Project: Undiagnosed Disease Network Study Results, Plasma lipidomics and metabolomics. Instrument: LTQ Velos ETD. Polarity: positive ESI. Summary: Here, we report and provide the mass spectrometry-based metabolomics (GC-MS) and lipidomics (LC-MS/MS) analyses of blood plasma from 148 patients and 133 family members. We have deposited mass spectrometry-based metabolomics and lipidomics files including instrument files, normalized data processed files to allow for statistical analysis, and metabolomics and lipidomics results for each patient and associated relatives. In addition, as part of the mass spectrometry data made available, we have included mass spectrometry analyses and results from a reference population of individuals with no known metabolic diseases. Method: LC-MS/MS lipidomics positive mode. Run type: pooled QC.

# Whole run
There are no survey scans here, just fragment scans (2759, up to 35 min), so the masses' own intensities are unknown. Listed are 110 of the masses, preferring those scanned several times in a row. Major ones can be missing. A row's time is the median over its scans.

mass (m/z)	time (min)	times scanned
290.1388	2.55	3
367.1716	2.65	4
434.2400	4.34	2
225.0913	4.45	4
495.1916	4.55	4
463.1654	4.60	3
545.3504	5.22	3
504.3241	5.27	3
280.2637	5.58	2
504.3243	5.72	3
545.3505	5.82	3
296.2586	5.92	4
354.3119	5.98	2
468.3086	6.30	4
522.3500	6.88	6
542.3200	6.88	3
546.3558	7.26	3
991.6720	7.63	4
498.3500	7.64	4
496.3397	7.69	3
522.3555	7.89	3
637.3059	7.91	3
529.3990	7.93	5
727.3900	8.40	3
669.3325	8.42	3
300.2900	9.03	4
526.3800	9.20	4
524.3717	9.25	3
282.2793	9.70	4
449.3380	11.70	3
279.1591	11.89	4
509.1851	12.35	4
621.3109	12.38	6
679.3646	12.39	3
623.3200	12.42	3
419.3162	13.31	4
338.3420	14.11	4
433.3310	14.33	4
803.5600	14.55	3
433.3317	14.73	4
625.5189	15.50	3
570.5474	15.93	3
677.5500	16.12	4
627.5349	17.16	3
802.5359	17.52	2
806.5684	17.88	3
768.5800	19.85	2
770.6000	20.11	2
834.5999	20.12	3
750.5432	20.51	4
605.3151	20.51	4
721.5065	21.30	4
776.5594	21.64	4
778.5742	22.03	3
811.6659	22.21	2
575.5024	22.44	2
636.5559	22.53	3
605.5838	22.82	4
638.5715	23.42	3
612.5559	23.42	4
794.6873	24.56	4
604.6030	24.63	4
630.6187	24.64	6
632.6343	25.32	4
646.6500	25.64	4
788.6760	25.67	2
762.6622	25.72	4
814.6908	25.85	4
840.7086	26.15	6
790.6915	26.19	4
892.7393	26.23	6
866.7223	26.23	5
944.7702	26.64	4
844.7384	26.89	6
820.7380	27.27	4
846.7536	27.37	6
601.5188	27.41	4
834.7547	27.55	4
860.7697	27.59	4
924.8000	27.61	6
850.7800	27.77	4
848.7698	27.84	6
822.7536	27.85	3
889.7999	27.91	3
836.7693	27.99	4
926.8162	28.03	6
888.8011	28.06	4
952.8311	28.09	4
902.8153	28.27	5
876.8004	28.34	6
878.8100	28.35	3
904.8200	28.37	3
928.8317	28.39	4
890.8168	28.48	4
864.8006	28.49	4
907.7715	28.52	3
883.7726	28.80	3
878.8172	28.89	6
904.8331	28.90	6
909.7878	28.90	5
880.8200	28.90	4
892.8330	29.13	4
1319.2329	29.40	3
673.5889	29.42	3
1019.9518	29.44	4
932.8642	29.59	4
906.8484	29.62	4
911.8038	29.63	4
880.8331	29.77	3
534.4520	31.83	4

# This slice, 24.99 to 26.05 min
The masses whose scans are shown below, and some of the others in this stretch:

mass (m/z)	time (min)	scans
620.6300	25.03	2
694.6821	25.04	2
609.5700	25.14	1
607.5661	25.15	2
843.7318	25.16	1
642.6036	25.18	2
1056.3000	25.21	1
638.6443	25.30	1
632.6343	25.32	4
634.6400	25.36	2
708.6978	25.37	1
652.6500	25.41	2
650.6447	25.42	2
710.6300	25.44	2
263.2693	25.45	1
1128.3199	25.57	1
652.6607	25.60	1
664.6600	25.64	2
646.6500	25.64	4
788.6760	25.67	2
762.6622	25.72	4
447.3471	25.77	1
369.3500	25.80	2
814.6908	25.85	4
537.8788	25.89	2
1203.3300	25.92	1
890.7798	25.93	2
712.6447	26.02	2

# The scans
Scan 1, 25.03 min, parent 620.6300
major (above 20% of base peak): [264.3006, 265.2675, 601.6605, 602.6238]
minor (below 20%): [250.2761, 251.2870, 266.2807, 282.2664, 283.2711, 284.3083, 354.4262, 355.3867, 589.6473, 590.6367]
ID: Likely inorganic or metal-containing ion. A better scan would help confirm this.

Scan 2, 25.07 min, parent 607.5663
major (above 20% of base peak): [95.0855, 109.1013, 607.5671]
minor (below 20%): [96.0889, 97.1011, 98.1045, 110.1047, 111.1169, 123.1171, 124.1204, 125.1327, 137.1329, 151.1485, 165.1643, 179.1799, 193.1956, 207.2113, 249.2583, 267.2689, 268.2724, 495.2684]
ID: Ion formula C39H75O4+; adduct and structure open. Likely class: Glycerolipids.
Annotated peaks: m/z 95.0855 C7H11+; m/z 97.1011 C7H13+; m/z 109.1013 C8H13+; m/z 111.1169 C8H15+; m/z 123.1171 C9H15+; m/z 125.1327 C9H17+; m/z 137.1329 C10H17+; m/z 151.1485 C11H19+; m/z 165.1643 C12H21+; m/z 193.1956 C14H25+; m/z 249.2583 C18H33+; m/z 267.2689 C18H35O+; m/z 607.5671 precursor

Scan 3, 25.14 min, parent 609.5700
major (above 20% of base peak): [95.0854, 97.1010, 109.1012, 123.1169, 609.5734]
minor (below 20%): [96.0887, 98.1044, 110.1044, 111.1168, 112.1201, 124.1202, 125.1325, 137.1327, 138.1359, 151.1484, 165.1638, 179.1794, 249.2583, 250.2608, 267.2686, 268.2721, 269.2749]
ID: Formula candidates: C41H73N2O+ 0.14. By mass alone: 151.1484 C11H19+, 137.1327 C10H17+, 125.1325 C9H17+, 123.1169 C9H15+, 111.1168 C8H15+, 109.1012 C8H13+, 97.1010 C7H13+, 95.0854 C7H11+.

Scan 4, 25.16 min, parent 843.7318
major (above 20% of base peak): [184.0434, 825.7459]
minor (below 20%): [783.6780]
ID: Best ion formula, uncertain: C49H100N2O6P+. A better scan would help confirm this.

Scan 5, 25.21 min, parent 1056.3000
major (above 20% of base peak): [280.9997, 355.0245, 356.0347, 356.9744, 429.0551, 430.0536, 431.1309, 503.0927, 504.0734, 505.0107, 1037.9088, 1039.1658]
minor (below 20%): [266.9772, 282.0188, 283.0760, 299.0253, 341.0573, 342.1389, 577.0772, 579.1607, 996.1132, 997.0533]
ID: Likely siloxane background ion. A better scan would help confirm this.

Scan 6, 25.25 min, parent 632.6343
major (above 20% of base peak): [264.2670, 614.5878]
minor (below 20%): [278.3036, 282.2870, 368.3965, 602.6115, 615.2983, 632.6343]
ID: ceramide; Cer 18:1;O2/24:0; C42H83NO3; [M+H-H2O]+.

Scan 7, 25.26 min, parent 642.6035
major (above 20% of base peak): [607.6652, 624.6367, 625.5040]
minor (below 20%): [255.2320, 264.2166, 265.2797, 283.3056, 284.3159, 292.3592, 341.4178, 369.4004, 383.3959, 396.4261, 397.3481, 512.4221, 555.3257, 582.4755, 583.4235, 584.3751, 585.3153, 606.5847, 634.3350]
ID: Best ion formula, uncertain: C39H80NO5+.

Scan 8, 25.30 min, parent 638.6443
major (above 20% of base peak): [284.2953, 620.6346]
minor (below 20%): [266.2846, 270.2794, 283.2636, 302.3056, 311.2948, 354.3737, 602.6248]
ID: Likely the lipid Cer 41:0;O2 (C41H83NO3, [M+H]+).
Annotated peaks: m/z 266.2846 C18H36N+; m/z 283.2636 C18H35O2+; m/z 284.2953 C18H38NO+; m/z 302.3056 C18H40NO2+; m/z 311.2948 C20H39O2+; m/z 354.3737 C23H48NO+; m/z 602.6248 C41H80NO+ (loss of 2 H2O); m/z 620.6346 C41H82NO2+ (loss of H2O)

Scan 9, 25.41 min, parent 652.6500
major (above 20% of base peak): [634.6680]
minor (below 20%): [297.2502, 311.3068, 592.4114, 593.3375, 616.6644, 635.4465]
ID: Best ion formula, uncertain: C42H84NO3+. What was isolated is the M+2 isotope of that ion.

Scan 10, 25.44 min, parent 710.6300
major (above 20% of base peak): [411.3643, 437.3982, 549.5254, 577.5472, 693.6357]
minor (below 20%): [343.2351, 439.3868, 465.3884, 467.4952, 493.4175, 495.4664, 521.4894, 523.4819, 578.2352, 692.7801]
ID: Best ion formula, uncertain: C43H84NO6+.

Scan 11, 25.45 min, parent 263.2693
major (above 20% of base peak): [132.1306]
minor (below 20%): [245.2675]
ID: Best ion formula, uncertain: C14H35N2O2+. A better scan would help confirm this. Much of the strong signal is not assigned to this ion.

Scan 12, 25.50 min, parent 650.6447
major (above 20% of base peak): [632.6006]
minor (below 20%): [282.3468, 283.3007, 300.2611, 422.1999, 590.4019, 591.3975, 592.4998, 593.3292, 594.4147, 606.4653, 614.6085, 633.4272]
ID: Ion formula C42H84NO3+; adduct and structure open. A better scan would help confirm this. Much of the strong signal is not assigned to this ion.

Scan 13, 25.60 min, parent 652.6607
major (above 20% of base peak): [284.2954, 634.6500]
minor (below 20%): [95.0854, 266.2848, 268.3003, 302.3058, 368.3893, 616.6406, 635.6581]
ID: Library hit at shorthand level: Cer 42:0;O2 | C42H85NO3 | [M+H]+. Class: ceramide.
Annotated peaks: m/z 95.0854 C7H11+; m/z 266.2848 C18H36N+; m/z 268.3003 C18H38N+; m/z 284.2954 C18H38NO+; m/z 302.3058 C18H40NO2+; m/z 368.3893 C24H50NO+; m/z 616.6406 C42H82NO+ (loss of 2 H2O); m/z 634.6500 C42H84NO2+ (loss of H2O)

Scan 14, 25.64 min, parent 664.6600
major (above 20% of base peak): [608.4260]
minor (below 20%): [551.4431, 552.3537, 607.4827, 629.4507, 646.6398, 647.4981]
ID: Best ion formula, uncertain: C43H86NO3+. A better scan would help confirm this. Much of the strong signal is not assigned to this ion.

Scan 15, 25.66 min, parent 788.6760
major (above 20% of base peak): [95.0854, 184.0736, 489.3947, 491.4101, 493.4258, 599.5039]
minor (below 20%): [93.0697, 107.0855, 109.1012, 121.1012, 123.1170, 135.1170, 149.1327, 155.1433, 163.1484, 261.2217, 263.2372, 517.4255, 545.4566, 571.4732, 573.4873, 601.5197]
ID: [M+NH4]+ of TG 46:4, C49H86O6 (rule-based lipid annotation).
Annotated peaks: m/z 93.0697 C7H9+; m/z 95.0854 C7H11+; m/z 107.0855 C8H11+; m/z 109.1012 C8H13+; m/z 121.1012 C9H13+; m/z 123.1170 C9H15+; m/z 135.1170 C10H15+; m/z 149.1327 C11H17+; m/z 155.1433 C10H19O+; m/z 163.1484 C12H19+; m/z 261.2217 C18H29O+; m/z 263.2372 C18H31O+; m/z 489.3947 C31H53O4+; m/z 491.4101 C31H55O4+; m/z 493.4258 C31H57O4+; m/z 517.4255 C33H57O4+; m/z 545.4566 C35H61O4+; m/z 571.4732 C37H63O4+; m/z 573.4873 C37H65O4+; m/z 599.5039 C39H67O4+ (loss of C10H23NO2); m/z 601.5197 C39H69O4+ (loss of C10H21NO2)

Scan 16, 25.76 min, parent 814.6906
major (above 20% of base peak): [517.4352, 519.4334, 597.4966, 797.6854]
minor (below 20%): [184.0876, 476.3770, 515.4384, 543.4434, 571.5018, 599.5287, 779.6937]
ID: Ion formula C51H92NO6+; adduct and structure open.

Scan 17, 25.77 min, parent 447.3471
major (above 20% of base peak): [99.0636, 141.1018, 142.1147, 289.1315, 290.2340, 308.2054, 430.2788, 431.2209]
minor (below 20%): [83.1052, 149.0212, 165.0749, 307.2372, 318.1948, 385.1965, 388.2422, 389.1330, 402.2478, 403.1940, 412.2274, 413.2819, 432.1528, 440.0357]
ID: Best ion formula, uncertain: C28H47O4+. A better scan would help confirm this. Much of the strong signal is not assigned to this ion.

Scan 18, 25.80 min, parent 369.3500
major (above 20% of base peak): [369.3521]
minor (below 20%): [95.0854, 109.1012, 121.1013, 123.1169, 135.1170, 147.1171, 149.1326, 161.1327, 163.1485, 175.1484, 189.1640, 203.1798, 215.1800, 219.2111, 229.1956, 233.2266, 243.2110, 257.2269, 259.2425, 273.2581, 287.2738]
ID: Ion formula C27H45+; adduct and structure open. Likely class: Steroids and steroid derivatives.
Annotated peaks: m/z 95.0854 C7H11+; m/z 109.1012 C8H13+; m/z 121.1013 C9H13+; m/z 123.1169 C9H15+; m/z 135.1170 C10H15+; m/z 147.1171 C11H15+; m/z 149.1326 C11H17+; m/z 161.1327 C12H17+; m/z 163.1485 C12H19+; m/z 175.1484 C13H19+ (loss of C14H26); m/z 189.1640 C14H21+ (loss of C13H24); m/z 203.1798 C15H23+ (loss of C12H22); m/z 215.1800 C16H23+ (loss of C11H22); m/z 219.2111 C16H27+ (loss of C11H18); m/z 229.1956 C17H25+ (loss of C10H20); m/z 233.2266 C17H29+ (loss of C10H16); m/z 243.2110 C18H27+ (loss of C9H18); m/z 257.2269 C19H29+ (loss of C8H16); m/z 259.2425 C19H31+ (loss of C8H14); m/z 273.2581 C20H33+ (loss of C7H12); m/z 287.2738 C21H35+ (loss of C6H10); m/z 369.3521 precursor

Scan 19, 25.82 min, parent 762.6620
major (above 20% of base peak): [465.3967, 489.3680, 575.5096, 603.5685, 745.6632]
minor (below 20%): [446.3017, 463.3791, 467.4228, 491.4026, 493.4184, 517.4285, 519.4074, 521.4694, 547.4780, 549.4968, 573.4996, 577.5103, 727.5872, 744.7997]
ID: Best ion formula, uncertain: C47H88NO6+.

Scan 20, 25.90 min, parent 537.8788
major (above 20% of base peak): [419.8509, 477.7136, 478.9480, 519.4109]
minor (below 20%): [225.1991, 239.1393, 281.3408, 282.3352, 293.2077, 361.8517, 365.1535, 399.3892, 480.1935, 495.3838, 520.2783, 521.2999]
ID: Likely inorganic or metal-containing ion. A better scan would help confirm this.

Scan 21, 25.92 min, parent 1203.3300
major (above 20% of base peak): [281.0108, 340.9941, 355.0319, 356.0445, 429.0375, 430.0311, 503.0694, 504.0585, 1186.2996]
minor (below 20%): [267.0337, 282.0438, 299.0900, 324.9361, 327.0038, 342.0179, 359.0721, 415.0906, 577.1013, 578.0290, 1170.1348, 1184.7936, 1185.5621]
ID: Likely siloxane background ion. A better scan would help confirm this.

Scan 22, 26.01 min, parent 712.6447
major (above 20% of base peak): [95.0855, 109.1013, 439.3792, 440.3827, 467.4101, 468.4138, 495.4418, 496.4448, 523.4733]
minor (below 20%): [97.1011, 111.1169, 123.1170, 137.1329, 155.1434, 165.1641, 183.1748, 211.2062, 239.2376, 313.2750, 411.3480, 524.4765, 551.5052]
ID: triacylglycerol; TG 40:0; C43H82O6; [M+NH4]+.
Annotated peaks: m/z 95.0855 C7H11+; m/z 97.1011 C7H13+; m/z 109.1013 C8H13+; m/z 111.1169 C8H15+; m/z 123.1170 C9H15+; m/z 137.1329 C10H17+; m/z 155.1434 C10H19O+; m/z 183.1748 C12H23O+; m/z 211.2062 C14H27O+; m/z 239.2376 C16H31O+; m/z 411.3480 C25H47O4+; m/z 439.3792 C27H51O4+; m/z 467.4101 C29H55O4+; m/z 495.4418 C31H59O4+; m/z 523.4733 C33H63O4+ (loss of C10H23NO2)

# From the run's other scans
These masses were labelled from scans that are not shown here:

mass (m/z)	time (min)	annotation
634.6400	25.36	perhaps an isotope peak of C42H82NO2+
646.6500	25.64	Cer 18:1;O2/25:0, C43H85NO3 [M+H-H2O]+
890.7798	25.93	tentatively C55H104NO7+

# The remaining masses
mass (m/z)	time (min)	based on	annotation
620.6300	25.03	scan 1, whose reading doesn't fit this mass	not assigned
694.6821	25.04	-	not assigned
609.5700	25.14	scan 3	not assigned
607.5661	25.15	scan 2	C39H75O4+
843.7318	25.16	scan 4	tentatively C49H100N2O6P+
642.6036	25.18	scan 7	tentatively C39H80NO5+
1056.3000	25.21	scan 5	probably a siloxane background ion
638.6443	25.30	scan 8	likely Cer 41:0;O2, C41H83NO3 [M+H]+
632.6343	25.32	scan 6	Cer 18:1;O2/24:0, C42H83NO3 [M+H-H2O]+
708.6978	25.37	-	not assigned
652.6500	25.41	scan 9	perhaps an isotope peak of C42H84NO3+
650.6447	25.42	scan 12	probably C42H84NO3+ (the spectrum may be mixed)
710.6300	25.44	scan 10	tentatively C43H84NO6+
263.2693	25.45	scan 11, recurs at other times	tentatively C14H35N2O2+ (the spectrum may be mixed) (perhaps background, or a peak's tail)
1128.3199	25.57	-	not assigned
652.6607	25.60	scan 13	putatively Cer 42:0;O2, C42H85NO3 [M+H]+
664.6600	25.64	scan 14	tentatively C43H86NO3+ (the spectrum may be mixed)
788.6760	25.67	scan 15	TG 46:4, C49H86O6 [M+NH4]+
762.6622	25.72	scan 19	tentatively C47H88NO6+
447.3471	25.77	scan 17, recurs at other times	tentatively C28H47O4+ (the spectrum may be mixed) (perhaps background, or a peak's tail)
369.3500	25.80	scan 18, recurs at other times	C27H45+ (perhaps background, or a peak's tail)
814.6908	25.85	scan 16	probably C51H92NO6+
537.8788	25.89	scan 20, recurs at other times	probably an inorganic or metal-containing ion (perhaps background, or a peak's tail)
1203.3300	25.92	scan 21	probably a siloxane background ion
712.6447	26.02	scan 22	TG 40:0, C43H82O6 [M+NH4]+